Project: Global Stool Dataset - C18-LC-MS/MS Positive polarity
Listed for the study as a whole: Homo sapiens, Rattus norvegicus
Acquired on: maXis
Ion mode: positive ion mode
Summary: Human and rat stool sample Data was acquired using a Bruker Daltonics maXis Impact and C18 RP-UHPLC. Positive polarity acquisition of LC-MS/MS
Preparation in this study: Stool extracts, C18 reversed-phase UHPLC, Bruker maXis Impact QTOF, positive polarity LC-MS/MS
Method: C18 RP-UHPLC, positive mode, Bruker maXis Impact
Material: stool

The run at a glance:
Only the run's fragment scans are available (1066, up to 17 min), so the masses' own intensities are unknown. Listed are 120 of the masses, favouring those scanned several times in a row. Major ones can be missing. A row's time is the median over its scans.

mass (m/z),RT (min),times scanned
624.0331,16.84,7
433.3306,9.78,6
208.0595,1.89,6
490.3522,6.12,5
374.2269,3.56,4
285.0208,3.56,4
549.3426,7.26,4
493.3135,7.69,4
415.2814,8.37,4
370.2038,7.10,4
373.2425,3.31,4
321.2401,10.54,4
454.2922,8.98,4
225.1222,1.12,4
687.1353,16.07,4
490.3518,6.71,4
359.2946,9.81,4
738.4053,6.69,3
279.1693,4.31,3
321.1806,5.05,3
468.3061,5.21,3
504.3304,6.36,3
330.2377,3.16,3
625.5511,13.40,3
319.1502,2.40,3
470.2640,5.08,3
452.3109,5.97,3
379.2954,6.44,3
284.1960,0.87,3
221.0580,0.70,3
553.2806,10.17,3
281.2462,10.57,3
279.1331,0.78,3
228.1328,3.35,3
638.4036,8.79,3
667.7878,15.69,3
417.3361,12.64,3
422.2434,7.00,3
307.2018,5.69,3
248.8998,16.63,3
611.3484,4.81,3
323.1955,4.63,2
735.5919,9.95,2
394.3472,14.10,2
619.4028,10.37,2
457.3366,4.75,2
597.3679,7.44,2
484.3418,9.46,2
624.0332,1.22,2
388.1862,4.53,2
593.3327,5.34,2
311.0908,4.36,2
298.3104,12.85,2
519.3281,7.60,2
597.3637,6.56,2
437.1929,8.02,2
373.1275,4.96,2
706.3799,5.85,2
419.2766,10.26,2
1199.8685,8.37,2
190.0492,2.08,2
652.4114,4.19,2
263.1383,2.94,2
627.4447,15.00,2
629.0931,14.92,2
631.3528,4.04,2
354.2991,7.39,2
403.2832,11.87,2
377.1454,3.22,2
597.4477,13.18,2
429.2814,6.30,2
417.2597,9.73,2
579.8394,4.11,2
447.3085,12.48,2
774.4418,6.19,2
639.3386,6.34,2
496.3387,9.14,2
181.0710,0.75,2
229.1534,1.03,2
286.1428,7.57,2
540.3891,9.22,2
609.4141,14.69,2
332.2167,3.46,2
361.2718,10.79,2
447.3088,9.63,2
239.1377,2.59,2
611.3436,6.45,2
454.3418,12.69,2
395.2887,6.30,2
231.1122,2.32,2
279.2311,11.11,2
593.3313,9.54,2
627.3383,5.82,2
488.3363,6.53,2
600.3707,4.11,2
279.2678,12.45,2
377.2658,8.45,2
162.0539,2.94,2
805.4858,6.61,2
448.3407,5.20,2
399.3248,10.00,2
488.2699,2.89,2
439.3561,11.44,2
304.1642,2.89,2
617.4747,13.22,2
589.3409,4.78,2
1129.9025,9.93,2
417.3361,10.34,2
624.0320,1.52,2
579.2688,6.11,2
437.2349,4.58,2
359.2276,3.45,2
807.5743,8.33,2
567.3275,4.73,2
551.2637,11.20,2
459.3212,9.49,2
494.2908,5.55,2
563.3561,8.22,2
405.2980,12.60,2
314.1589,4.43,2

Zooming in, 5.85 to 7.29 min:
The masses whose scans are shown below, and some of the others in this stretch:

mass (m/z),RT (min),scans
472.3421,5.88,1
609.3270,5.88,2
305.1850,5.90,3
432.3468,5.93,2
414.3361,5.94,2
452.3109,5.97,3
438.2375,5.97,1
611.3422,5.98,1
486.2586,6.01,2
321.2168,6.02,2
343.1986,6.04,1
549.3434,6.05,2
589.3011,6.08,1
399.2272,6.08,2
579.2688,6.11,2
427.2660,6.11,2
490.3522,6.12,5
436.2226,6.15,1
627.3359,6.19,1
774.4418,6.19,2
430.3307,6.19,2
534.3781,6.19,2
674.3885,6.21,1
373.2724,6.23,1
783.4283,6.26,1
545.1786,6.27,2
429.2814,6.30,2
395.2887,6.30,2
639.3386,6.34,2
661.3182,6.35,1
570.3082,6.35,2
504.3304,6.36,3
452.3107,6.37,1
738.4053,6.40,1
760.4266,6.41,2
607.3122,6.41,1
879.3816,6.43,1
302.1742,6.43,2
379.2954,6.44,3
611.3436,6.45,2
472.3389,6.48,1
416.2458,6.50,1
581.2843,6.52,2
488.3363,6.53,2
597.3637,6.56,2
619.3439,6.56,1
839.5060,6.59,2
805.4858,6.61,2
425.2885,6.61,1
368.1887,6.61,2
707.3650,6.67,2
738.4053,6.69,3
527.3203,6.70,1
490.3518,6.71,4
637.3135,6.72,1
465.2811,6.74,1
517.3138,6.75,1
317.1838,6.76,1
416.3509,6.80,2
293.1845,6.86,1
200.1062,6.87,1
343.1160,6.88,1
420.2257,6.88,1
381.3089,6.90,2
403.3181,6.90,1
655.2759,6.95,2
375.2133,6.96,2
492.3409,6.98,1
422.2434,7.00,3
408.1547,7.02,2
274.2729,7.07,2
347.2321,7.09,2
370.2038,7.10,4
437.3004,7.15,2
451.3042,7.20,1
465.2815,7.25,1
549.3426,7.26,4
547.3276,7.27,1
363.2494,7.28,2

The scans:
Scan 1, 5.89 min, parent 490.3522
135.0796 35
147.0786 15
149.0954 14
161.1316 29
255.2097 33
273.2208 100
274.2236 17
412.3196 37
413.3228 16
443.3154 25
C29H48NO5+; most likely C29H47NO5 as [M+H]+. No structure assigned. Class: Steroids and steroid derivatives.
Fragment ions:
412.3196 C27H42NO2+
273.2208 C19H29O+
255.2097 C19H27+
161.1316 C12H17+
149.0954 C10H13O+
135.0796 C9H11O+
Chance of each structure for C29H47NO5 [M+H]+:
10% CC(=O)OC1CC(CO)CNC12OC1CC3C4CCC5CC(O)CCC5(C)C4CCC3(C)C1C2C (in silico)
90% other

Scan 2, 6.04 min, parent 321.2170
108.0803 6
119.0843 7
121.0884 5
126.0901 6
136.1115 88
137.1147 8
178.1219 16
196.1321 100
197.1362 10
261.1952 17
Best ion formula, uncertain: C18H29N2O3+.
Fragment ions:
261.1952 C16H25N2O+
196.1321 C11H18NO2+
178.1219 C11H16NO+
136.1115 C9H14N+
126.0901 C7H12NO+
119.0843 C9H11+
108.0803 C7H10N+

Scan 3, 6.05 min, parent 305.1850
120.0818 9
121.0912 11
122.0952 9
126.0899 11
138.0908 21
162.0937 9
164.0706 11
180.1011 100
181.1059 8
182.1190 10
Low-mass fragments fit 138.0908 C8H12NO+. Formula candidates: C17H25N2O3+, score 0.14. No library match.

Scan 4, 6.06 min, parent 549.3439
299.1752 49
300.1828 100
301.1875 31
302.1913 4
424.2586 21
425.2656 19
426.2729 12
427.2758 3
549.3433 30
C32H45N4O4+; most likely C32H44N4O4 as [M+H]+. No structure assigned. A better scan would help confirm this.
Fragment ions:
549.3433 C32H45N4O4+ precursor
426.2729 C25H36N3O3+
300.1828 C18H24N2O2+•

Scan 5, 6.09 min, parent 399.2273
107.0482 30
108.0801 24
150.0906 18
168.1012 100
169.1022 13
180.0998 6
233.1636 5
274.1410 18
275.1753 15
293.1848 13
C23H31N2O4+; most likely C23H30N2O4 as [M+H]+. No structure assigned.
Fragment ions:
293.1848 C16H25N2O3+
233.1636 C14H21N2O+
168.1012 C9H14NO2+
150.0906 C9H12NO+
108.0801 C7H10N+
107.0482 C7H7O+

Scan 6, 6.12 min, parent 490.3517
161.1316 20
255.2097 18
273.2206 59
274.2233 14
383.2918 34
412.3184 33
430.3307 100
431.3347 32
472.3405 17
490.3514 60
C29H48NO5+; most likely C29H47NO5 as [M+H]+. No structure assigned. Class: Steroids and steroid derivatives.
Fragment ions:
490.3514 C29H48NO5+ precursor
472.3405 C29H46NO4+
430.3307 C27H44NO3+
412.3184 C27H42NO2+
383.2918 C26H39O2+
273.2206 C19H29O+
255.2097 C19H27+
161.1316 C12H17+
Chance of each structure for C29H47NO5 [M+H]+:
15% CC(=O)OC1CC(CO)CNC12OC1CC3C4CCC5CC(O)CCC5(C)C4CCC3(C)C1C2C (in silico)
3% CC(=O)OC1CCC2(C)C(CCC3C2CCC2(C)C3CC3OC4(NCC(CO)CC4O)C(C)C32)C1 (in silico)
82% other

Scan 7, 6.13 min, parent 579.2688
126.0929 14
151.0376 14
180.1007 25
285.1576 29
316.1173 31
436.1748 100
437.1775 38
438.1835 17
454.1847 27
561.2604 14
Formula: undetermined. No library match.

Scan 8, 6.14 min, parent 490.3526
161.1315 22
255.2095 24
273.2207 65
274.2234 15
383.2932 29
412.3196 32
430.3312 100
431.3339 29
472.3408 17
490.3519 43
C29H48NO5+; most likely C29H47NO5 as [M+H]+. No structure assigned. Class: Steroids and steroid derivatives.
Fragment ions:
490.3519 C29H48NO5+ precursor
472.3408 C29H46NO4+
412.3196 C27H42NO2+
383.2932 C26H39O2+
273.2207 C19H29O+
255.2095 C19H27+
161.1315 C12H17+
Chance of each structure for C29H47NO5 [M+H]+:
15% CC(=O)OC1CC(CO)CNC12OC1CC3C4CCC5CC(O)CCC5(C)C4CCC3(C)C1C2C (in silico)
3% CC(=O)OC1CCC2(C)C(CCC3C2CCC2(C)C3CC3OC4(NCC(CO)CC4O)C(C)C32)C1 (in silico)
82% other

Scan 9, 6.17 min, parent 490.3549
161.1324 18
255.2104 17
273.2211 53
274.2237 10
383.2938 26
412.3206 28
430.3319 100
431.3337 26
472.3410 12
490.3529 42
Precursor loses C2H4O2 to 430.3319. Formula: undetermined. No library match.

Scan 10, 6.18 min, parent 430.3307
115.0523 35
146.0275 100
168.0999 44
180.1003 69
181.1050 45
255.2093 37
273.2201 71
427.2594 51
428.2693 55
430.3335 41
Best ion formula, uncertain: C27H44NO3+. Much of the strong signal is not assigned to this ion.

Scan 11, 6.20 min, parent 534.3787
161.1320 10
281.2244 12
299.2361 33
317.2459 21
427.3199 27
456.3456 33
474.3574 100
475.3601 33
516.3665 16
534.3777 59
C31H52NO6+; most likely C31H51NO6 as [M+H]+. No structure assigned.
Fragment ions:
534.3777 C31H52NO6+ precursor
516.3665 C31H50NO5+
456.3456 C29H46NO3+
427.3199 C28H43O3+
317.2459 C21H33O2+
299.2361 C21H31O+
281.2244 C21H29+
161.1320 C12H17+

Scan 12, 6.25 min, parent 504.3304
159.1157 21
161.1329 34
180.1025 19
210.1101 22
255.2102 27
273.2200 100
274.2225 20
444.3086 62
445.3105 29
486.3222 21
Best ion formula, uncertain: C29H46NO6+. A better scan would help confirm this.
Fragment ions:
444.3086 C27H42NO4+
273.2200 C19H29O+
255.2102 C19H27+
159.1157 C12H15+

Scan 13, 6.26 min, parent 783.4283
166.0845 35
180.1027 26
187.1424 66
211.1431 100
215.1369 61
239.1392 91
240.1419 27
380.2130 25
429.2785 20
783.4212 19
Formula: undetermined. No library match.

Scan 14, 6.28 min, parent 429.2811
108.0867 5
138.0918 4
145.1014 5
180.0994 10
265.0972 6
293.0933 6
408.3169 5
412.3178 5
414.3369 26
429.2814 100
Formula: undetermined. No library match.

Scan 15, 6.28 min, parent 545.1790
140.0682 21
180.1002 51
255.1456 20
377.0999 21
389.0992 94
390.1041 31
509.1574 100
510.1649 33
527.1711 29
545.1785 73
Precursor loses 2 H2O to 509.1574. Formula candidates: C30H26N4NaO5+, score 0.09. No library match.

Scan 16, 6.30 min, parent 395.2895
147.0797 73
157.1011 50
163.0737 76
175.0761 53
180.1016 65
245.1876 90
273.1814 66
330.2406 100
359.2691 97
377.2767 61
Precursor loses H2O to 377.2767. Formula: undetermined. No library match.

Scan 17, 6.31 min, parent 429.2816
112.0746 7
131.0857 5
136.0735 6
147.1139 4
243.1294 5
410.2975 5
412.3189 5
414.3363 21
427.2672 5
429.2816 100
Formula: undetermined. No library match.

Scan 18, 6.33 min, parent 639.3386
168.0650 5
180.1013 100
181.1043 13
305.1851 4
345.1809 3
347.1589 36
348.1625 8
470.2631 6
C34H47N4O8+; most likely C34H46N4O8 as [M+H]+. No structure assigned. Class: Tetrapyrroles and derivatives.
Fragment ions:
470.2631 C26H36N3O5+
347.1589 C18H23N2O5+
180.1013 C10H14NO2+
168.0650 C8H10NO3+

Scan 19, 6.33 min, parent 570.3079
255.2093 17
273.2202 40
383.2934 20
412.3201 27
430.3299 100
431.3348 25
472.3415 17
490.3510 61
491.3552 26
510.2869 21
C29H48NO8S+; most likely C29H47NO8S as [M+H]+. No structure assigned. Class: Steroids and steroid derivatives.
Fragment ions:
510.2869 C27H44NO6S+
490.3510 C29H48NO5+
472.3415 C29H46NO4+
430.3299 C27H44NO3+
412.3201 C27H42NO2+
383.2934 C26H39O2+
273.2202 C19H29O+
255.2093 C19H27+

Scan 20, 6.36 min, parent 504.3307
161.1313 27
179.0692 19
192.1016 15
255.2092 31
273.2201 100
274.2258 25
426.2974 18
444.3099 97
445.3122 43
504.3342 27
C29H46NO6+; most likely C29H45NO6 as [M+H]+. No structure assigned. Class: Steroids and steroid derivatives.
Fragment ions:
504.3342 C29H46NO6+ precursor
444.3099 C27H42NO4+
426.2974 C27H40NO3+
273.2201 C19H29O+
255.2092 C19H27+
192.1016 C11H14NO2+
179.0692 C10H11O3+
161.1313 C12H17+
Chance of each structure for C29H45NO6 [M+H]+:
11% CC(=O)OC1CC(C(=O)O)CNC12OC1CC3C4CCC5CC(O)CCC5(C)C4CCC3(C)C1C2C (in silico)
89% other

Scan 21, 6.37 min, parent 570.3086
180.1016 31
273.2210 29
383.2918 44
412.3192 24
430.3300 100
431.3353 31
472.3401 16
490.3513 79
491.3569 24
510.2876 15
C29H48NO8S+; most likely C29H47NO8S as [M+H]+. No structure assigned. Class: Steroids and steroid derivatives.
Fragment ions:
510.2876 C27H44NO6S+
490.3513 C29H48NO5+
472.3401 C29H46NO4+
430.3300 C27H44NO3+
412.3192 C27H42NO2+
383.2918 C26H39O2+
273.2210 C19H29O+
180.1016 C10H14NO2+

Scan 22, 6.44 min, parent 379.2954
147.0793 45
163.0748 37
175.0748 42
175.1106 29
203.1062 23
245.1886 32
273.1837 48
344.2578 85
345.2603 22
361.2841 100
C22H39N2O3+; most likely C22H38N2O3 as [M+H]+. No structure assigned.
Fragment ions:
361.2841 C22H37N2O2+
344.2578 C22H34NO2+
245.1886 C17H25O+
203.1062 C13H15O2+
175.1106 C12H15O+
175.0748 C11H11O2+
163.0748 C10H11O2+
147.0793 C10H11O+

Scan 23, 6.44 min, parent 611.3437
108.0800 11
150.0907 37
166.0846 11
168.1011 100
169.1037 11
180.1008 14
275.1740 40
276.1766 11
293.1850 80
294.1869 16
Best ion formula, uncertain: C33H47N4O7+. Class: Tetrapyrroles and derivatives.
Fragment ions:
293.1850 C16H25N2O3+
275.1740 C16H23N2O2+
180.1008 C10H14NO2+
168.1011 C9H14NO2+
166.0846 C9H12NO2+
150.0907 C9H12NO+
108.0800 C7H10N+

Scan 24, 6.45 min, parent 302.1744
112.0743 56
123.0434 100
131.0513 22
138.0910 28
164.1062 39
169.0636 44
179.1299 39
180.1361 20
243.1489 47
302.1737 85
C18H24NO3+; most likely C18H23NO3 as [M+H]+. No structure assigned. A better scan would help confirm this.
Fragment ions:
302.1737 C18H24NO3+ precursor
179.1299 C11H17NO+•
169.0636 C12H9O+
164.1062 C10H14NO+
138.0910 C8H12NO+
123.0434 C7H7O2+
112.0743 C6H10NO+

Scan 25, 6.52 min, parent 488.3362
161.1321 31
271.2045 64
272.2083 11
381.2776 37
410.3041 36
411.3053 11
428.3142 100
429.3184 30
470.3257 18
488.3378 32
C29H46NO5+; most likely C29H45NO5 as [M+H]+. No structure assigned. Class: Steroids and steroid derivatives.
Fragment ions:
488.3378 C29H46NO5+ precursor
470.3257 C29H44NO4+
428.3142 C27H42NO3+
410.3041 C27H40NO2+
381.2776 C26H37O2+
271.2045 C19H27O+
161.1321 C12H17+

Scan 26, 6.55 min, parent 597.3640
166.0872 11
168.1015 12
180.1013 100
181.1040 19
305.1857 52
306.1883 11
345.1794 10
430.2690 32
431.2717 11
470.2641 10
[M+H]+ of C33H48N4O6; best candidate, uncertain: Stercobilinogen, CCC1C(=O)NC(Cc2[nH]c(Cc3[nH]c(CC4NC(=O)C(C)C4CC)c(C)c3CCC(=O)O)c(CCC(=O)O)c2C)C1C. Class: Tetrapyrroles and derivatives.
Fragment ions:
430.2690 C24H36N3O4+
345.1794 C19H25N2O4+
180.1013 C10H14NO2+
168.1015 C9H14NO2+
Chance of each structure for C33H48N4O6 [M+H]+:
58% Stercobilinogen, CCC1C(=O)NC(Cc2[nH]c(Cc3[nH]c(CC4NC(=O)C(C)C4CC)c(C)c3CCC(=O)O)c(CCC(=O)O)c2C)C1C
42% other

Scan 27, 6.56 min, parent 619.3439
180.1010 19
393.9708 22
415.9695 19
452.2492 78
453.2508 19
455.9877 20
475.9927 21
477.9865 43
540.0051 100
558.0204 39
Elutes with scan 26, and the two masses fit one molecule, C33H48N4O6, as [M+H]+ there and [M+Na]+ here. So this ion is probably C33H48N4NaO6+.

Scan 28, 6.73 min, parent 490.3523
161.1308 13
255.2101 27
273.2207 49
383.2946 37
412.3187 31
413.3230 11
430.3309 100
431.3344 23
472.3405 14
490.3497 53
C29H48NO5+; most likely C29H47NO5 as [M+H]+. No structure assigned. Class: Steroids and steroid derivatives.
Fragment ions:
490.3497 C29H48NO5+ precursor
472.3405 C29H46NO4+
430.3309 C27H44NO3+
412.3187 C27H42NO2+
273.2207 C19H29O+
255.2101 C19H27+
161.1308 C12H17+
Chance of each structure for C29H47NO5 [M+H]+:
15% CC(=O)OC1CC(CO)CNC12OC1CC3C4CCC5CC(O)CCC5(C)C4CCC3(C)C1C2C (in silico)
3% CC(=O)OC1CCC2(C)C(CCC3C2CCC2(C)C3CC3OC4(NCC(CO)CC4O)C(C)C32)C1 (in silico)
82% other

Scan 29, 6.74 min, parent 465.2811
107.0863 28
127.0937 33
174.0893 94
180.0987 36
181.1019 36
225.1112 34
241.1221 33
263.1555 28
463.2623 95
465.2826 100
Formula: undetermined. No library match.

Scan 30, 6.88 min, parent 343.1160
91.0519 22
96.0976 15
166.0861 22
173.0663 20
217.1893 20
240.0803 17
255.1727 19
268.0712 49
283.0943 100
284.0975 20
Precursor loses C2H4O2 to 283.0943. Formula: undetermined. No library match.

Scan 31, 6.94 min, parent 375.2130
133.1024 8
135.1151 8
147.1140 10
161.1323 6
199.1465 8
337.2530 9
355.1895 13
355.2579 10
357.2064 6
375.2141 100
Best ion formula, uncertain: C20H32NaO5+. A better scan would help confirm this.

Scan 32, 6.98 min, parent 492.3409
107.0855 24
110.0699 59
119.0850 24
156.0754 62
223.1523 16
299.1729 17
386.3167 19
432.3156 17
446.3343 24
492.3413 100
Precursor loses CH2O2 to 446.3343. Low-mass fragments fit 119.0850 C9H11+, 107.0855 C8H11+. Formula candidates: C23H52NNaO6P+, score 0.09. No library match.

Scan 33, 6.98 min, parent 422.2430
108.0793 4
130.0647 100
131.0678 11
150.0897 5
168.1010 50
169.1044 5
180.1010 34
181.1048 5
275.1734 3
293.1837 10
C25H32N3O3+; most likely C25H31N3O3 as [M+H]+. No structure assigned.
Fragment ions:
293.1837 C16H25N2O3+
180.1010 C10H14NO2+
168.1010 C9H14NO2+
150.0897 C9H12NO+
130.0647 C9H8N+
108.0793 C7H10N+

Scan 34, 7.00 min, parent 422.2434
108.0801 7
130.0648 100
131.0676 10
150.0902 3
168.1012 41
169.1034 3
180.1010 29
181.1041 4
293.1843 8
C25H32N3O3+; most likely C25H31N3O3 as [M+H]+. No structure assigned.
Fragment ions:
293.1843 C16H25N2O3+
180.1010 C10H14NO2+
168.1012 C9H14NO2+
130.0648 C9H8N+
108.0801 C7H10N+

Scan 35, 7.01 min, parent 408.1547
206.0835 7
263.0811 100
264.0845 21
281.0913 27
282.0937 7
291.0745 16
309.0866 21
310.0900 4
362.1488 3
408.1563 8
C22H22N3O5+; most likely C22H21N3O5 as [M+H]+. No structure assigned.
Fragment ions:
408.1563 C22H22N3O5+ precursor
291.0745 C17H11N2O3+
281.0913 C16H13N2O3+
263.0811 C16H11N2O2+
Chance of each structure for C22H21N3O5 [M+H]+:
23% CC(C)C(NC(=O)c1cc2c([nH]c3ccccc32)c(-c2ccc(CO)o2)n1)C(=O)O (in silico)
77% other

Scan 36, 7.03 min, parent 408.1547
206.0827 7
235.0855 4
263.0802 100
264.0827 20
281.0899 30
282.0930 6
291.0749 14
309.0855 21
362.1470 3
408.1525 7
C22H22N3O5+; most likely C22H21N3O5 as [M+H]+. No structure assigned.
Fragment ions:
408.1525 C22H22N3O5+ precursor
309.0855 C17H13N2O4+
291.0749 C17H11N2O3+
281.0899 C16H13N2O3+
263.0802 C16H11N2O2+
Chance of each structure for C22H21N3O5 [M+H]+:
23% CC(C)C(NC(=O)c1cc2c([nH]c3ccccc32)c(-c2ccc(CO)o2)n1)C(=O)O (in silico)
77% other

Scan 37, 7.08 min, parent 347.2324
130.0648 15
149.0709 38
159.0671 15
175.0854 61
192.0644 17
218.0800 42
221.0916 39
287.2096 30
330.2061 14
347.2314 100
C20H31N2O3+; most likely C20H30N2O3 as [M+H]+. No structure assigned.
Fragment ions:
347.2314 C20H31N2O3+ precursor
287.2096 C18H27N2O+
221.0916 C11H13N2O3+
218.0800 C12H12NO3+
192.0644 C10H10NO3+
175.0854 C10H11N2O+
159.0671 C10H9NO+•
149.0709 C8H9N2O+
130.0648 C9H8N+

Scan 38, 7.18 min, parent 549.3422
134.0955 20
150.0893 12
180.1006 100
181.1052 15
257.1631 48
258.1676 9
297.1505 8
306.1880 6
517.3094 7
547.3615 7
Low-mass fragments fit 134.0955 C9H12N+. Formula: undetermined. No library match.

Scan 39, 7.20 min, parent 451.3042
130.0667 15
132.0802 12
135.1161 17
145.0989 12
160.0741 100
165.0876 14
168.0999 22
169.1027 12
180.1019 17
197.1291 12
Low-mass fragments fit 135.1161 C10H15+, 132.0802 C9H10N+. Formula: undetermined. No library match.

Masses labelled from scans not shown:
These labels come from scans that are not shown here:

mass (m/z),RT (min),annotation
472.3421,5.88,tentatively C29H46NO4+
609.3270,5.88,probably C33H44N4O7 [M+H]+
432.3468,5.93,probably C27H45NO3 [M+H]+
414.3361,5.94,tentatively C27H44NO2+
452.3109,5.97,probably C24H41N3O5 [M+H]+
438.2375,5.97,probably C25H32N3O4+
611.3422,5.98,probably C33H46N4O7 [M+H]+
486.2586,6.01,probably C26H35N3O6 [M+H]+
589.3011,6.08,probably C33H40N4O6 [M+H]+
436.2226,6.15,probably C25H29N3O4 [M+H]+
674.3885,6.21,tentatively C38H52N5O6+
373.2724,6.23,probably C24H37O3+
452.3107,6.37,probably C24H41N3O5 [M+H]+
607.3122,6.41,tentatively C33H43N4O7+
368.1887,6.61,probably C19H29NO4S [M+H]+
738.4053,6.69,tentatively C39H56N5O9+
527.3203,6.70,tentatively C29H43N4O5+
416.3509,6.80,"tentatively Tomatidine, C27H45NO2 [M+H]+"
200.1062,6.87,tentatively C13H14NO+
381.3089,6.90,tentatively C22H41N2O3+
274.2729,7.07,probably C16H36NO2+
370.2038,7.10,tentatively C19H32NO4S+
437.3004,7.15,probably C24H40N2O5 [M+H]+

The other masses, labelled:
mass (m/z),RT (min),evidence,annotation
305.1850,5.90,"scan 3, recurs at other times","no label (perhaps background, or a peak's tail)"
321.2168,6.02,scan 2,tentatively C18H29N2O3+
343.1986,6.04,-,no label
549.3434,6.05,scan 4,probably C32H44N4O4 [M+H]+
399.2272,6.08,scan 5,probably C23H30N2O4 [M+H]+
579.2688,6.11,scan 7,no label
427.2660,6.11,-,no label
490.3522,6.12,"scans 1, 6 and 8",probably C29H47NO5 [M+H]+
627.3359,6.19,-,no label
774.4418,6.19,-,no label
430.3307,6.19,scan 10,tentatively C27H44NO3+ (the spectrum may be mixed)
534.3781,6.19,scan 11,probably C31H51NO6 [M+H]+
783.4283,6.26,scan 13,no label
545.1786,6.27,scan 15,no label
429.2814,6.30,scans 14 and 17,no label
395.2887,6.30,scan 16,no label
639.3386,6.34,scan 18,probably C34H46N4O8 [M+H]+
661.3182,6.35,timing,probably [M+Na]+ of the molecule that gives 639.3386 (C34H46N4O8)
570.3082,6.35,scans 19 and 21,probably C29H47NO8S [M+H]+
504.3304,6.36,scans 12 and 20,probably C29H45NO6 [M+H]+
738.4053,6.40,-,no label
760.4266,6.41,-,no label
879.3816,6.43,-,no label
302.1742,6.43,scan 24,probably C18H23NO3 [M+H]+
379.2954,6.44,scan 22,probably C22H38N2O3 [M+H]+
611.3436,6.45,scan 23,tentatively C33H47N4O7+
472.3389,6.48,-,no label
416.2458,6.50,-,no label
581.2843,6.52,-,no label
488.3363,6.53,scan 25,probably C29H45NO5 [M+H]+
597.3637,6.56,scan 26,"tentatively Stercobilinogen, C33H48N4O6 [M+H]+"
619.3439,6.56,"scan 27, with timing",probably [M+Na]+ of the molecule that gives 597.3637 (tentatively Stercobilinogen)
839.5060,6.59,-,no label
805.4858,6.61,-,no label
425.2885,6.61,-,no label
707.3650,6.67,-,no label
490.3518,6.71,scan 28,probably C29H47NO5 [M+H]+
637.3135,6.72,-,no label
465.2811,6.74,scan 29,no label
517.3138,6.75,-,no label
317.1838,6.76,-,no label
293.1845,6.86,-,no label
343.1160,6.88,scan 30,no label
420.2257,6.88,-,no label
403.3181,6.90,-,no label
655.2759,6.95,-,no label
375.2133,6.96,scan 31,tentatively C20H32NaO5+
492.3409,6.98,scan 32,no label
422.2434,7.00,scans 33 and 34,probably C25H31N3O3 [M+H]+
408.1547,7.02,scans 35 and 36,probably C22H21N3O5 [M+H]+
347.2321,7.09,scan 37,probably C20H30N2O3 [M+H]+
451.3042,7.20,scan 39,no label
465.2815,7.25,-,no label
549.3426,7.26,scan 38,no label
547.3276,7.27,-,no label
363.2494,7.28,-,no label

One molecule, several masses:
- At 6.34 min, 2 masses probably come from one molecule, C34H46N4O8: 639.3386 [M+H]+ and 661.3182 [M+Na]+.
- At 6.56 min, 2 masses probably come from one molecule, tentatively Stercobilinogen (C33H48N4O6): 597.3637 [M+H]+ and 619.3439 [M+Na]+.